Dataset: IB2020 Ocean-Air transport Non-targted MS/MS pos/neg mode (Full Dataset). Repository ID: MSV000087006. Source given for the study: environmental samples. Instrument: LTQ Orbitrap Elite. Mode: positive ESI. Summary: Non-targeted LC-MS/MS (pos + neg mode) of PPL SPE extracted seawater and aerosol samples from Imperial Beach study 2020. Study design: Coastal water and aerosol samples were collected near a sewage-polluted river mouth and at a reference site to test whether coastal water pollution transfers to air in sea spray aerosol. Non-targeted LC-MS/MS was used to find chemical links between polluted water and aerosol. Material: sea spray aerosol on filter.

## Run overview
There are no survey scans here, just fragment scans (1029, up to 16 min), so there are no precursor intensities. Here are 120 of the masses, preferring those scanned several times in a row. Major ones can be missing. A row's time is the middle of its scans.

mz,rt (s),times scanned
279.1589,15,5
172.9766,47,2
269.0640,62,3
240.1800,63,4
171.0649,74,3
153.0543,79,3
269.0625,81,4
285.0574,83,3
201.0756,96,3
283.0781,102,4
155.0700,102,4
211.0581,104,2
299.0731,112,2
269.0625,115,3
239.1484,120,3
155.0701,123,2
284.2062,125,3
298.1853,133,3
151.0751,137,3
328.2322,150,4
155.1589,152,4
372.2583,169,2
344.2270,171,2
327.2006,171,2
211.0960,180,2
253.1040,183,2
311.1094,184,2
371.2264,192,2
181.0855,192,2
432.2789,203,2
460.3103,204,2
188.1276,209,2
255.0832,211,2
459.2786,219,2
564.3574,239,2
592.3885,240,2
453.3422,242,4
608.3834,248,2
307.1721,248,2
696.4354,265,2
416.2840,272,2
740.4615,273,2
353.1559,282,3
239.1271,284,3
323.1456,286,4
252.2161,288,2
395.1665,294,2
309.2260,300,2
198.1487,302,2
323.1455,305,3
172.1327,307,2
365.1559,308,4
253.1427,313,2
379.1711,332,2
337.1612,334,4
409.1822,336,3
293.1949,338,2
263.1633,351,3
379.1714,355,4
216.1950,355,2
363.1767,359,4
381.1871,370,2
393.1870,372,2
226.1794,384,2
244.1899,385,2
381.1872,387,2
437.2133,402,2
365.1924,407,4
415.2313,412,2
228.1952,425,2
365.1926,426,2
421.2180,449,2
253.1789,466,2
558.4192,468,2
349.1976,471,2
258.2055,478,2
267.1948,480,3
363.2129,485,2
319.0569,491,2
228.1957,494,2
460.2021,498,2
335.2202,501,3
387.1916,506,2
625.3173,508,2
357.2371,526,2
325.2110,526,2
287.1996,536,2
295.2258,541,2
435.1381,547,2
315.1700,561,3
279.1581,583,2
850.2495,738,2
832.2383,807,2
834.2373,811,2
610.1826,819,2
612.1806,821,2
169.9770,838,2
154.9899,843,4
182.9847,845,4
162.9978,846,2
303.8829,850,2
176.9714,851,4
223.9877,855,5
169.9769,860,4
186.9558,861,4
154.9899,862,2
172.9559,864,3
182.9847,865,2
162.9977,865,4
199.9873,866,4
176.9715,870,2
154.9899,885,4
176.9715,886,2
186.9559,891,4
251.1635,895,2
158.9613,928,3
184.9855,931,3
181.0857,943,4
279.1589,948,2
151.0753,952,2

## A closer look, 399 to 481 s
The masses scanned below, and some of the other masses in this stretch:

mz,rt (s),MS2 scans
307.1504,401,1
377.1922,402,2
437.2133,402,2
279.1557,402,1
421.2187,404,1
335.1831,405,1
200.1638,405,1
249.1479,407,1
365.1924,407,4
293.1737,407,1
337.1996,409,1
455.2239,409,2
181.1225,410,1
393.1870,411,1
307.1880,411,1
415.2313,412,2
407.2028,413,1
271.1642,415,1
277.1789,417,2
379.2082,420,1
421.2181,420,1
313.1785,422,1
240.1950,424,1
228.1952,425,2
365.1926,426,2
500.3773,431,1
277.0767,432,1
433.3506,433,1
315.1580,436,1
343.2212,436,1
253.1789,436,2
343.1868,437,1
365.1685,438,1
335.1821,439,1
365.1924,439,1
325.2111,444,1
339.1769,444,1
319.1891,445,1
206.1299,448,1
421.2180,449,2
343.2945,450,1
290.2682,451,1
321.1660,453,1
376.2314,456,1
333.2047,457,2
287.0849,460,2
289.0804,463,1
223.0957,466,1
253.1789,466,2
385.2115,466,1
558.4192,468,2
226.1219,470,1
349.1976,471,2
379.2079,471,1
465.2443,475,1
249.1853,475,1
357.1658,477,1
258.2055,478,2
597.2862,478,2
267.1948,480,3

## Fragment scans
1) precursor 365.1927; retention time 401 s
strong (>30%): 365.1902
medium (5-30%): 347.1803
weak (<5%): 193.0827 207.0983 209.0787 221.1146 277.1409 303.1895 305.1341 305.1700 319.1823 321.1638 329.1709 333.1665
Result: Best ion formula, uncertain: C18H30NaO6+. Estimated probability 0.58.
Annotated peaks: 193.0827: C9H14NaO3+ loss of C9H16O3; 207.0983: C10H16NaO3+ loss of C8H14O3; 221.1146: C11H18NaO3+ loss of C7H12O3; 277.1409: C14H22NaO4+ loss of C4H8O2; 305.1341: C15H22NaO5+ loss of C3H8O; 333.1665: C17H26NaO5+ loss of CH4O; 365.1902: precursor

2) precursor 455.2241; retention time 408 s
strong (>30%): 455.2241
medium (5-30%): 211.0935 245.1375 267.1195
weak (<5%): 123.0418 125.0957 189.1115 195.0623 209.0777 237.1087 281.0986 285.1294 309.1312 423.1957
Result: Best ion formula, uncertain: C21H36NaO9+.
Annotated peaks: 189.1115: C9H17O4+; 211.0935: C9H16NaO4+; 245.1375: C12H21O5+; 267.1195: C12H20NaO5+ loss of C9H16O4; 455.2241: precursor

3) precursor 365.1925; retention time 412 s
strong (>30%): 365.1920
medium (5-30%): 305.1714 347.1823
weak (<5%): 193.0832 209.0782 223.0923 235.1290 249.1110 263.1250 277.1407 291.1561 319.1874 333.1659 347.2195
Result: Best ion formula, uncertain: C18H30NaO6+. Estimated probability 0.58.
Annotated peaks: 193.0832: C9H14NaO3+ loss of C9H16O3; 209.0782: C9H14NaO4+ loss of C9H16O2; 223.0923: C10H16NaO4+ loss of C8H14O2; 235.1290: C12H20NaO3+ loss of C6H10O3; 263.1250: C13H20NaO4+ loss of C5H10O2; 277.1407: C14H22NaO4+ loss of C4H8O2; 291.1561: C15H24NaO4+ loss of C3H6O2; 305.1714: C16H26NaO4+ loss of C2H4O2; 319.1874: C17H28NaO4+ loss of CH2O2; 333.1659: C17H26NaO5+ loss of CH4O; 347.1823: C18H28NaO5+ loss of H2O; 365.1920: precursor

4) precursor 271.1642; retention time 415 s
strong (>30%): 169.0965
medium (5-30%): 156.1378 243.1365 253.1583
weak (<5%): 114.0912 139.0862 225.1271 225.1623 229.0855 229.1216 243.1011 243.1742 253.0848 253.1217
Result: Best ion formula, uncertain: C13H23N2O4+. Estimated probability 0.65.
Annotated peaks: 156.1378: C9H18NO+ loss of C4H5NO3; 169.0965: C8H13N2O2+ loss of C5H10O2

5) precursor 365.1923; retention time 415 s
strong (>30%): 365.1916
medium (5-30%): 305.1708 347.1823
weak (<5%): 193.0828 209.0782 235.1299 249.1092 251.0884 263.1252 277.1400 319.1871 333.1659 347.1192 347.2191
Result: Best ion formula, uncertain: C18H30NaO6+. Estimated probability 0.58.
Annotated peaks: 193.0828: C9H14NaO3+ loss of C9H16O3; 209.0782: C9H14NaO4+ loss of C9H16O2; 235.1299: C12H20NaO3+ loss of C6H10O3; 249.1092: C12H18NaO4+ loss of C6H12O2; 251.0884: C11H16NaO5+ loss of C7H14O; 263.1252: C13H20NaO4+ loss of C5H10O2; 277.1400: C14H22NaO4+ loss of C4H8O2; 305.1708: C16H26NaO4+ loss of C2H4O2; 319.1871: C17H28NaO4+ loss of CH2O2; 333.1659: C17H26NaO5+ loss of CH4O; 347.1823: C18H28NaO5+ loss of H2O; 365.1916: precursor

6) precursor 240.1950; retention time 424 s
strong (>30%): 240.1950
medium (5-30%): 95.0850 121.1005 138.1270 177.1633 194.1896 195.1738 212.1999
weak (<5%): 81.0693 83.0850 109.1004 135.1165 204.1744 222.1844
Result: Ion formula C14H26NO2+; adduct and structure open. Estimated probability 1.00.
Candidates, with the chance of each: 14-amino-14-oxotetradecanoic acid, NC(=O)CCCCCCCCCCCCC(=O)O as [M+H-H2O]+ (in silico) 0.11; azacyclopentadecane-2,15-dione, O=C1CCCCCCCCCCCCC(=O)N1 as [M+H]+ 0.09; 13-cyanotridecanoic acid, N#CCCCCCCCCCCCCC(=O)O as [M+H]+ 0.05; none of these 0.75
Annotated peaks: 81.0693: C6H9+ loss of C8H17NO2; 83.0850: C6H11+ loss of C8H15NO2; 95.0850: C7H11+ loss of C7H15NO2; 109.1004: C8H13+ loss of C6H13NO2; 121.1005: C9H13+ loss of C5H13NO2; 135.1165: C10H15+ loss of C4H11NO2; 138.1270: C9H16N+ loss of C5H10O2; 177.1633: C13H21+ loss of CH5NO2; 194.1896: C13H24N+ loss of CH2O2; 195.1738: C13H23O+ loss of CH3NO; 204.1744: C14H22N+ loss of 2 H2O; 212.1999: C13H26NO+ loss of CO; 222.1844: C14H24NO+ loss of H2O; 240.1950: precursor

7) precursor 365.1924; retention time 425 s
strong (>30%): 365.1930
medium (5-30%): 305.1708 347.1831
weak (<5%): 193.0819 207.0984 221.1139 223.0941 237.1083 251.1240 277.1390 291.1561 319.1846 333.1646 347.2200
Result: Best ion formula, uncertain: C18H30NaO6+. Estimated probability 0.58.
Annotated peaks: 193.0819: C9H14NaO3+ loss of C9H16O3; 207.0984: C10H16NaO3+ loss of C8H14O3; 221.1139: C11H18NaO3+ loss of C7H12O3; 223.0941: C10H16NaO4+ loss of C8H14O2; 237.1083: C11H18NaO4+ loss of C7H12O2; 251.1240: C12H20NaO4+ loss of C6H10O2; 291.1561: C15H24NaO4+ loss of C3H6O2; 305.1708: C16H26NaO4+ loss of C2H4O2; 365.1930: precursor

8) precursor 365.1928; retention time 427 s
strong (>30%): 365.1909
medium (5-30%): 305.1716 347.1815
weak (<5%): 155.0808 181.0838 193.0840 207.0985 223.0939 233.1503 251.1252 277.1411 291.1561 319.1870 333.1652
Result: Best ion formula, uncertain: C18H30NaO6+. Estimated probability 0.58.
Annotated peaks: 181.0838: C8H14NaO3+ loss of C10H16O3; 207.0985: C10H16NaO3+ loss of C8H14O3; 223.0939: C10H16NaO4+ loss of C8H14O2; 233.1503: C13H22NaO2+ loss of C5H8O4; 251.1252: C12H20NaO4+ loss of C6H10O2; 291.1561: C15H24NaO4+ loss of C3H6O2; 305.1716: C16H26NaO4+ loss of C2H4O2; 319.1870: C17H28NaO4+ loss of CH2O2; 333.1652: C17H26NaO5+ loss of CH4O; 347.1815: C18H28NaO5+ loss of H2O; 365.1909: precursor

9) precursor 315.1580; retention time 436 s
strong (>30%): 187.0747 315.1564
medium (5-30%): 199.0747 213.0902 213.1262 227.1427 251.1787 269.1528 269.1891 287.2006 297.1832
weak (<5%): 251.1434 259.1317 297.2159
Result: Ion formula C19H23O4+; adduct and structure open. Estimated probability 1.00. Likely class: Prenol lipids.
Annotated peaks: 187.0747: C12H11O2+ loss of C7H12O2; 199.0747: C13H11O2+ loss of C6H12O2; 213.0902: C14H13O2+ loss of C5H10O2; 213.1262: C15H17O+ loss of C4H6O3; 227.1427: C16H19O+ loss of C3H4O3; 259.1317: C16H19O3+ loss of C3H4O; 269.1528: C18H21O2+ loss of CH2O2; 315.1564: precursor

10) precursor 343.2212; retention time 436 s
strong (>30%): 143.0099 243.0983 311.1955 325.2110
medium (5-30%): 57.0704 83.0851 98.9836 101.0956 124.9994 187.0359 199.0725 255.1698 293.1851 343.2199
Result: Neutral losses: H2O to 325.2110, CH4O to 311.1955. Small ions: 101.0956 C6H13O+, 83.0851 C6H11+. Formula: undetermined. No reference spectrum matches.

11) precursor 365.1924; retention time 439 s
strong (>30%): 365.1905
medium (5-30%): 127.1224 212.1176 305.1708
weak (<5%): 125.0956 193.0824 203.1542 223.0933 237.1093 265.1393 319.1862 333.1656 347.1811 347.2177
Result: Best ion formula, uncertain: C18H30NaO6+.

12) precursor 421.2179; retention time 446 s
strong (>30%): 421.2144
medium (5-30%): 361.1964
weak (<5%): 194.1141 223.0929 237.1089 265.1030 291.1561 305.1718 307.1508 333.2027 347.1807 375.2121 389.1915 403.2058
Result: Neutral losses: CH4O to 389.1915, CH2O2 to 375.2121, C2H4O2 to 361.1964. Formula candidates: C21H34NaO7+, score 0.44. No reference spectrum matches.

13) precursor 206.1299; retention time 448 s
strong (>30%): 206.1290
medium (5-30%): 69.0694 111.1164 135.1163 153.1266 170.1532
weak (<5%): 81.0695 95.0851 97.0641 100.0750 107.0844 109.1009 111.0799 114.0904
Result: Best ion formula, uncertain: C10H21ClNO+. Estimated probability 0.80.
Annotated peaks: 69.0694: C5H9+ loss of C5H12ClNO; 81.0695: C6H9+; 95.0851: C7H11+; 97.0641: C6H9O+; 100.0750: C5H10NO+ loss of C5H11Cl; 107.0844: C8H11+; 109.1009: C8H13+; 111.0799: C7H11O+; 111.1164: C8H15+ loss of C2H6ClNO; 114.0904: C6H12NO+ loss of C4H9Cl; 170.1532: C10H20NO+ loss of HCl; 206.1290: precursor

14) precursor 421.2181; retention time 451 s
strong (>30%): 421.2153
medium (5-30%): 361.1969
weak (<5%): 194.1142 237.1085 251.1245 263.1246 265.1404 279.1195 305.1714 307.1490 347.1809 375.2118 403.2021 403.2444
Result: Neutral losses: CH2O2 to 375.2118, C2H4O2 to 361.1969. Formula: undetermined. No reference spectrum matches.

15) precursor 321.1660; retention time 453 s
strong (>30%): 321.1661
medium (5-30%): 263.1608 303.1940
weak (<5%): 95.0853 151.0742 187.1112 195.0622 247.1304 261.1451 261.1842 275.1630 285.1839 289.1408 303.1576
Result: Ion C16H26NaO5+, likely [M+Na]+ of C16H26O5; structure open. Estimated probability 0.77.
Annotated peaks: 95.0853: C7H11+; 151.0742: C9H11O2+ loss of C7H15NaO3; 187.1112: C13H15O+; 195.0622: C8H12NaO4+ loss of C8H14O; 247.1304: C13H20NaO3+ loss of C3H6O2; 261.1451: C14H22NaO3+ loss of C2H4O2; 263.1608: C14H24NaO3+ loss of C2H2O2; 289.1408: C15H22NaO4+ loss of CH4O; 321.1661: precursor

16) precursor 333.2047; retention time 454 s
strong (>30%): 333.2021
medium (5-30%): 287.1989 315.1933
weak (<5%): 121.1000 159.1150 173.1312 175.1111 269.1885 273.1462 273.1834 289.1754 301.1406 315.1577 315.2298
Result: Neutral losses: H2O to 315.1933, CH2O2 to 287.1989, C2H4O2 to 273.1834, CH2O2 + H2O to 269.1885. Small ions: 173.1312 C13H17+. Formula: undetermined. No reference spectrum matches.

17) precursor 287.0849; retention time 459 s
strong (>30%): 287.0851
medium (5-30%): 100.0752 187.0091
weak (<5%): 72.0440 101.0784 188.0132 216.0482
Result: Small ions: 100.0752 C5H10NO+, 72.0440 C3H6NO+. Formula: undetermined. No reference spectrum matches.

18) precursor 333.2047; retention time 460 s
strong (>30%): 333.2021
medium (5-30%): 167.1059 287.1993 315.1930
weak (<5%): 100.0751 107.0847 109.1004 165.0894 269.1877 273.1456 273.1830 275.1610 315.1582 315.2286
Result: The ion at 167.1059 would be the monomer if this is a proton-bound dimer. Neutral losses: H2O to 315.1930, CH2O2 to 287.1993, C2H4O2 to 273.1830, CH2O2 + H2O to 269.1877. Small ions: 109.1004 C8H13+, 107.0847 C8H11+, 100.0751 C5H10NO+. Formula: undetermined. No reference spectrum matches.

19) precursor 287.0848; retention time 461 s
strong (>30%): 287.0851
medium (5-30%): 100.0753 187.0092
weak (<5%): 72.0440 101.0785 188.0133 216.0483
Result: Small ions: 100.0753 C5H10NO+, 72.0440 C3H6NO+. Formula: undetermined. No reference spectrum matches.

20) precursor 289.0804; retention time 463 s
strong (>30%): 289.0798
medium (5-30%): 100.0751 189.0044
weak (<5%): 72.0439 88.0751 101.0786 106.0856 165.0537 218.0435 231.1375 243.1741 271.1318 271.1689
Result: Formula candidates: C14H13N2O5+, score 0.58. If right, neutral C14H12N2O5, [M+H]+. Assuming C14H13N2O5+: fragment formulas: 218.0435 C11H8NO4+, 72.0439 C3H6NO+. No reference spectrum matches.

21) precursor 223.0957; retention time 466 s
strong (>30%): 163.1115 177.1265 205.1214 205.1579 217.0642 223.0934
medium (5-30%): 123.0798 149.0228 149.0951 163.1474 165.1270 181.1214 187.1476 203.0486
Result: Ion C12H15O4+, likely [M+H]+ of C12H14O4; structure open. Estimated probability 0.80.
Annotated peaks: 123.0798: C8H11O+ loss of C4H4O3; 149.0228: C8H5O3+ loss of C4H10O; 149.0951: C10H13O+ loss of C2H2O3; 223.0934: precursor

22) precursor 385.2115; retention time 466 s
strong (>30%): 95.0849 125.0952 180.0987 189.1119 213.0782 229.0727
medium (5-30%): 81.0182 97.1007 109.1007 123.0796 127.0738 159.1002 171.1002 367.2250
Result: Small ions: 125.0952 C8H13O+, 123.0796 C8H11O+, 109.1007 C8H13+, 97.1007 C7H13+, 95.0849 C7H11+. Formula: undetermined. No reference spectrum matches.

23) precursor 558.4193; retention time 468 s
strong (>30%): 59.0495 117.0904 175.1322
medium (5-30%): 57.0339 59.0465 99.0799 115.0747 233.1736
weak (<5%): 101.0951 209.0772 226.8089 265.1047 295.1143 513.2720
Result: [M+NH4]+ of C27H56O10; best candidate, uncertain: PPG (9), CC(O)COC(C)COC(C)COC(C)COC(C)COC(C)COC(C)COC(C)COC(C)CO. Estimated probability 0.70. Likely class: Organooxygen compounds.
Candidates for C27H56O10 [M+NH4]+, with the chance of each: PPG (9), CC(O)COC(C)COC(C)COC(C)COC(C)COC(C)COC(C)COC(C)COC(C)CO 0.70; none of these 0.30
Annotated peaks: 57.0339: C3H5O+; 59.0495: C3H7O+; 99.0799: C6H11O+; 101.0951: C6H13O+; 115.0747: C6H11O2+; 117.0904: C6H13O2+; 175.1322: C9H19O3+; 233.1736: C12H25O4+

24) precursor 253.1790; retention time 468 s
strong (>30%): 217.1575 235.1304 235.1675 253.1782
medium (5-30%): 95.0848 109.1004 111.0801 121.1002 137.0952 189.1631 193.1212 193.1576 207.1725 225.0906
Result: Ion C15H25O3+, likely [M+H]+ of C15H24O3; structure open. Estimated probability 0.84.
Annotated peaks: 95.0848: C7H11+ loss of C8H14O3; 109.1004: C8H13+ loss of C7H12O3; 111.0801: C7H11O+ loss of C8H14O2; 121.1002: C9H13+ loss of C6H12O3; 137.0952: C9H13O+ loss of C6H12O2; 189.1631: C14H21+ loss of CH2O2 + H2O; 193.1212: C12H17O2+ loss of C3H8O; 193.1576: C13H21O+ loss of C2H4O2; 217.1575: C15H21O+ loss of 2 H2O; 235.1675: C15H23O2+ loss of H2O; 253.1782: precursor

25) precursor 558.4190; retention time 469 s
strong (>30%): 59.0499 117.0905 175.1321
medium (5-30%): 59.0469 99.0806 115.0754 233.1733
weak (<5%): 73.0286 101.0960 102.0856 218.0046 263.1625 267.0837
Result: [M+NH4]+ of C27H56O10, probably PPG (9), CC(O)COC(C)COC(C)COC(C)COC(C)COC(C)COC(C)COC(C)COC(C)CO. Estimated probability 0.70. Likely class: Organooxygen compounds.
Candidates for C27H56O10 [M+NH4]+, with the chance of each: PPG (9), CC(O)COC(C)COC(C)COC(C)COC(C)COC(C)COC(C)COC(C)COC(C)CO 0.70; none of these 0.30
Annotated peaks: 59.0499: C3H7O+; 99.0806: C6H11O+; 101.0960: C6H13O+; 115.0754: C6H11O2+; 117.0905: C6H13O2+; 175.1321: C9H19O3+; 233.1733: C12H25O4+

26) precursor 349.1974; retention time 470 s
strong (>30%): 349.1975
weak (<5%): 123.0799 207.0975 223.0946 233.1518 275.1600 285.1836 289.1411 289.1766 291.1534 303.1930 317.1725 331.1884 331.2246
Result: Best ion formula, uncertain: C18H30NaO5+. Estimated probability 0.89.
Candidates for C18H30O5 [M+Na]+, with the chance of each: CC1C(O)C=C2CCCCC2C1CCC(O)CC(O)CC(=O)O 0.15; none of these 0.85
Annotated peaks: 123.0799: C8H11O+; 207.0975: C10H16NaO3+ loss of C8H14O2; 233.1518: C15H21O2+; 275.1600: C15H24NaO3+ loss of C3H6O2; 289.1766: C16H26NaO3+ loss of C2H4O2; 349.1975: precursor

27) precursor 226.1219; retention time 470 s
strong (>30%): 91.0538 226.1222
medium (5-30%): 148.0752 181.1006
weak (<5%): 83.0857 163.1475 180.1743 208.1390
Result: Ion C15H16NO+, likely [M+H]+ of C15H15NO; structure open. Estimated probability 0.99.
Candidates for C15H15NO [M+H]+, with the chance of each: N,N-dibenzylformamide, O=CN(Cc1ccccc1)Cc1ccccc1 0.35; N-Benzyl-2-phenylacetamide, O=C(Cc1ccccc1)NCc1ccccc1 0.12; none of these 0.53
Annotated peaks: 91.0538: C7H7+ loss of C8H9NO; 148.0752: C9H10NO+ loss of C6H6; 181.1006: C14H13+ loss of CH3NO; 226.1222: precursor

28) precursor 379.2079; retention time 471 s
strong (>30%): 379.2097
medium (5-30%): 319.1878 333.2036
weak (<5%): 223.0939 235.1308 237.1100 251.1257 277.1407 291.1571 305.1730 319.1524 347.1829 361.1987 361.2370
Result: Best ion formula, uncertain: C19H32NaO6+. Estimated probability 0.56.
Annotated peaks: 223.0939: C10H16NaO4+ loss of C9H16O2; 277.1407: C14H22NaO4+ loss of C5H10O2; 291.1571: C17H23O4+; 305.1730: C18H25O4+; 319.1878: C17H28NaO4+ loss of C2H4O2; 379.2097: precursor

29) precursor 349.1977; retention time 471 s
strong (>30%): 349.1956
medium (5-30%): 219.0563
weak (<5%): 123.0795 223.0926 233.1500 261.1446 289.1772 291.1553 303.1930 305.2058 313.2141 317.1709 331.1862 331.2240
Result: Best ion formula, uncertain: C18H30NaO5+. Estimated probability 0.59.
Candidates for C18H30O5 [M+Na]+, with the chance of each: CC1C(O)C=C2CCCCC2C1CCC(O)CC(O)CC(=O)O 0.15; O=C(O)CC1CCC(CC(O)C=CCC=CCCCCCO)O1 0.04; none of these 0.81
Annotated peaks: 123.0795: C8H11O+; 223.0926: C10H16NaO4+ loss of C8H14O; 233.1500: C13H22NaO2+ loss of C5H8O3; 261.1446: C14H22NaO3+ loss of C4H8O2; 289.1772: C16H26NaO3+ loss of C2H4O2; 291.1553: C15H24NaO4+ loss of C3H6O; 303.1930: C17H28NaO3+ loss of CH2O2; 317.1709: C17H26NaO4+ loss of CH4O; 331.1862: C18H28NaO4+ loss of H2O; 349.1956: precursor

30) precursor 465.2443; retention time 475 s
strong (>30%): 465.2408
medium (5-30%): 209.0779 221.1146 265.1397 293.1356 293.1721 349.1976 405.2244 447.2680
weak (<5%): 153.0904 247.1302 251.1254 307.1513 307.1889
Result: Formula candidates: C23H38NaO8+, score 0.26. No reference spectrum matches.

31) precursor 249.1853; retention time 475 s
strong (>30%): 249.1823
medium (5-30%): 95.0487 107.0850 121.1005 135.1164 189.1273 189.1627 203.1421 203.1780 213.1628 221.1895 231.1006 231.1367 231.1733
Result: Neutral losses: CO to 221.1895. Small ions: 135.1164 C10H15+, 121.1005 C9H13+, 107.0850 C8H11+, 95.0487 C6H7O+. Formula: undetermined. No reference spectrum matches.

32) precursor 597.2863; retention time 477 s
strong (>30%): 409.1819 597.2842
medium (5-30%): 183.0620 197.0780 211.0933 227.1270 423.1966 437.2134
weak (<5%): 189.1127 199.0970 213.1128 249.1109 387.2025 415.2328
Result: Best ion formula, uncertain: C28H46NaO12+.
Annotated peaks: 183.0620: C7H12NaO4+; 197.0780: C8H14NaO4+; 211.0933: C9H16NaO4+; 227.1270: C12H19O4+; 409.1819: C19H30NaO8+ loss of C9H16O4; 423.1966: C20H32NaO8+ loss of C8H14O4; 437.2134: C21H34NaO8+ loss of C7H12O4; 597.2842: precursor

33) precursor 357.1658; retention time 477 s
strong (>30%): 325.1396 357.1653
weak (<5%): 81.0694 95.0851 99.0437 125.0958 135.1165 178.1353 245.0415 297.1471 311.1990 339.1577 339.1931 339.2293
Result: Ion C19H26NaO5+, likely [M+Na]+ of C19H26O5; structure open. Estimated probability 0.92.
Annotated peaks: 81.0694: C6H9+; 95.0851: C7H11+; 99.0437: C5H7O2+; 125.0958: C8H13O+; 245.0415: C11H10NaO5+ loss of C8H16; 297.1471: C19H21O3+; 325.1396: C18H22NaO4+ loss of CH4O; 357.1653: precursor

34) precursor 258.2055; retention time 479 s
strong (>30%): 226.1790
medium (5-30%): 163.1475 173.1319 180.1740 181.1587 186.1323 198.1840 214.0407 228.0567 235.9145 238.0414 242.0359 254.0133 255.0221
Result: Ion C14H28NO3+, likely [M+H]+ of C14H27NO3; structure open. This scan alone may not settle the call. Estimated probability 0.88.
Annotated peaks: 163.1475: C12H19+; 173.1319: C13H17+; 180.1740: C12H22N+ loss of C2H6O3; 181.1587: C12H21O+ loss of C2H7NO2; 198.1840: C12H24NO+ loss of C2H4O2; 226.1790: C13H24NO2+ loss of CH4O

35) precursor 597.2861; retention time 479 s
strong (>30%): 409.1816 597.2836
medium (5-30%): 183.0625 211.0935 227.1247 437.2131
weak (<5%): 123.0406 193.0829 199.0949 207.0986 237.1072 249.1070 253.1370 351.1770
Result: Best ion formula, uncertain: C28H46NaO12+.
Annotated peaks: 123.0406: C5H8NaO2+; 183.0625: C7H12NaO4+; 193.0829: C9H14NaO3+; 199.0949: C10H15O4+; 207.0986: C10H16NaO3+; 211.0935: C9H16NaO4+; 227.1247: C10H20NaO4+; 409.1816: C19H30NaO8+ loss of C9H16O4; 437.2131: C21H34NaO8+ loss of C7H12O4; 597.2836: precursor

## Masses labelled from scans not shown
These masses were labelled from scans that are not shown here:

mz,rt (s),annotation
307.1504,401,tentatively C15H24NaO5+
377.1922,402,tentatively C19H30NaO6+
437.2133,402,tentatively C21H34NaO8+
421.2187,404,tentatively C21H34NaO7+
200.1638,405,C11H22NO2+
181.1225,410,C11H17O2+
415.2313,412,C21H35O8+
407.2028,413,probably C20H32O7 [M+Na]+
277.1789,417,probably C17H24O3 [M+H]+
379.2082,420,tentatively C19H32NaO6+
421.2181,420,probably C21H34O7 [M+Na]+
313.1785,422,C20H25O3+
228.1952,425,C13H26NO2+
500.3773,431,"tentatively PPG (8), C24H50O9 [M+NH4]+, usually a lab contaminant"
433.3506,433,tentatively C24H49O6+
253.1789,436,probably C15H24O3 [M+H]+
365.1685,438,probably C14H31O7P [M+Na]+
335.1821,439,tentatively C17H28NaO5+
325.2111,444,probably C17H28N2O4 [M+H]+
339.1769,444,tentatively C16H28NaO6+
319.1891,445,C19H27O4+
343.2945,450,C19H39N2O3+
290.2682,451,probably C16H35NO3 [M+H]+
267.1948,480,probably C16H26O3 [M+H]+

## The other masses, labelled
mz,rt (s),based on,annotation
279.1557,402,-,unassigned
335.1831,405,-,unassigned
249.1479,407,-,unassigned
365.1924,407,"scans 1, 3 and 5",tentatively C18H30NaO6+
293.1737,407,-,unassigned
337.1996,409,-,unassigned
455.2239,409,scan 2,tentatively C21H36NaO9+
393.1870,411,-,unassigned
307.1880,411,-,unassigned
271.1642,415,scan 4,tentatively C13H23N2O4+
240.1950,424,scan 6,C14H26NO2+
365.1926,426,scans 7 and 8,tentatively C18H30NaO6+
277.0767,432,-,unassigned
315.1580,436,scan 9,C19H23O4+
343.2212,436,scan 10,unassigned
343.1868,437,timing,probably [M+H]+ of the molecule that gives 365.1685 (C14H31O7P)
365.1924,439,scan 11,tentatively C18H30NaO6+
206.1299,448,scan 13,tentatively C10H21ClNO+
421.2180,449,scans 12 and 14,unassigned
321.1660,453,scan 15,probably C16H26O5 [M+Na]+
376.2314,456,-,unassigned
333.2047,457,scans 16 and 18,unassigned
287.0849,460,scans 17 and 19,unassigned
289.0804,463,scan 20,unassigned
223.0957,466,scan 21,probably C12H14O4 [M+H]+
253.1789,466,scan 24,probably C15H24O3 [M+H]+
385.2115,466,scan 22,unassigned
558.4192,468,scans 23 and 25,"likely PPG (9), C27H56O10 [M+NH4]+, usually a lab contaminant"
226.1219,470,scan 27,probably C15H15NO [M+H]+
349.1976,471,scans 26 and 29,tentatively C18H30NaO5+
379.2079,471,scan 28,tentatively C19H32NaO6+
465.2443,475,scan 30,unassigned
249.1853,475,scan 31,unassigned
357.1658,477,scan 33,probably C19H26O5 [M+Na]+
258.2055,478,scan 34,probably C14H27NO3 [M+H]+
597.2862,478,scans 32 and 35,tentatively C28H46NaO12+

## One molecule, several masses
- At 438 s, 2 masses probably come from one molecule, C14H31O7P: 365.1685 [M+Na]+ and 343.1868 [M+H]+.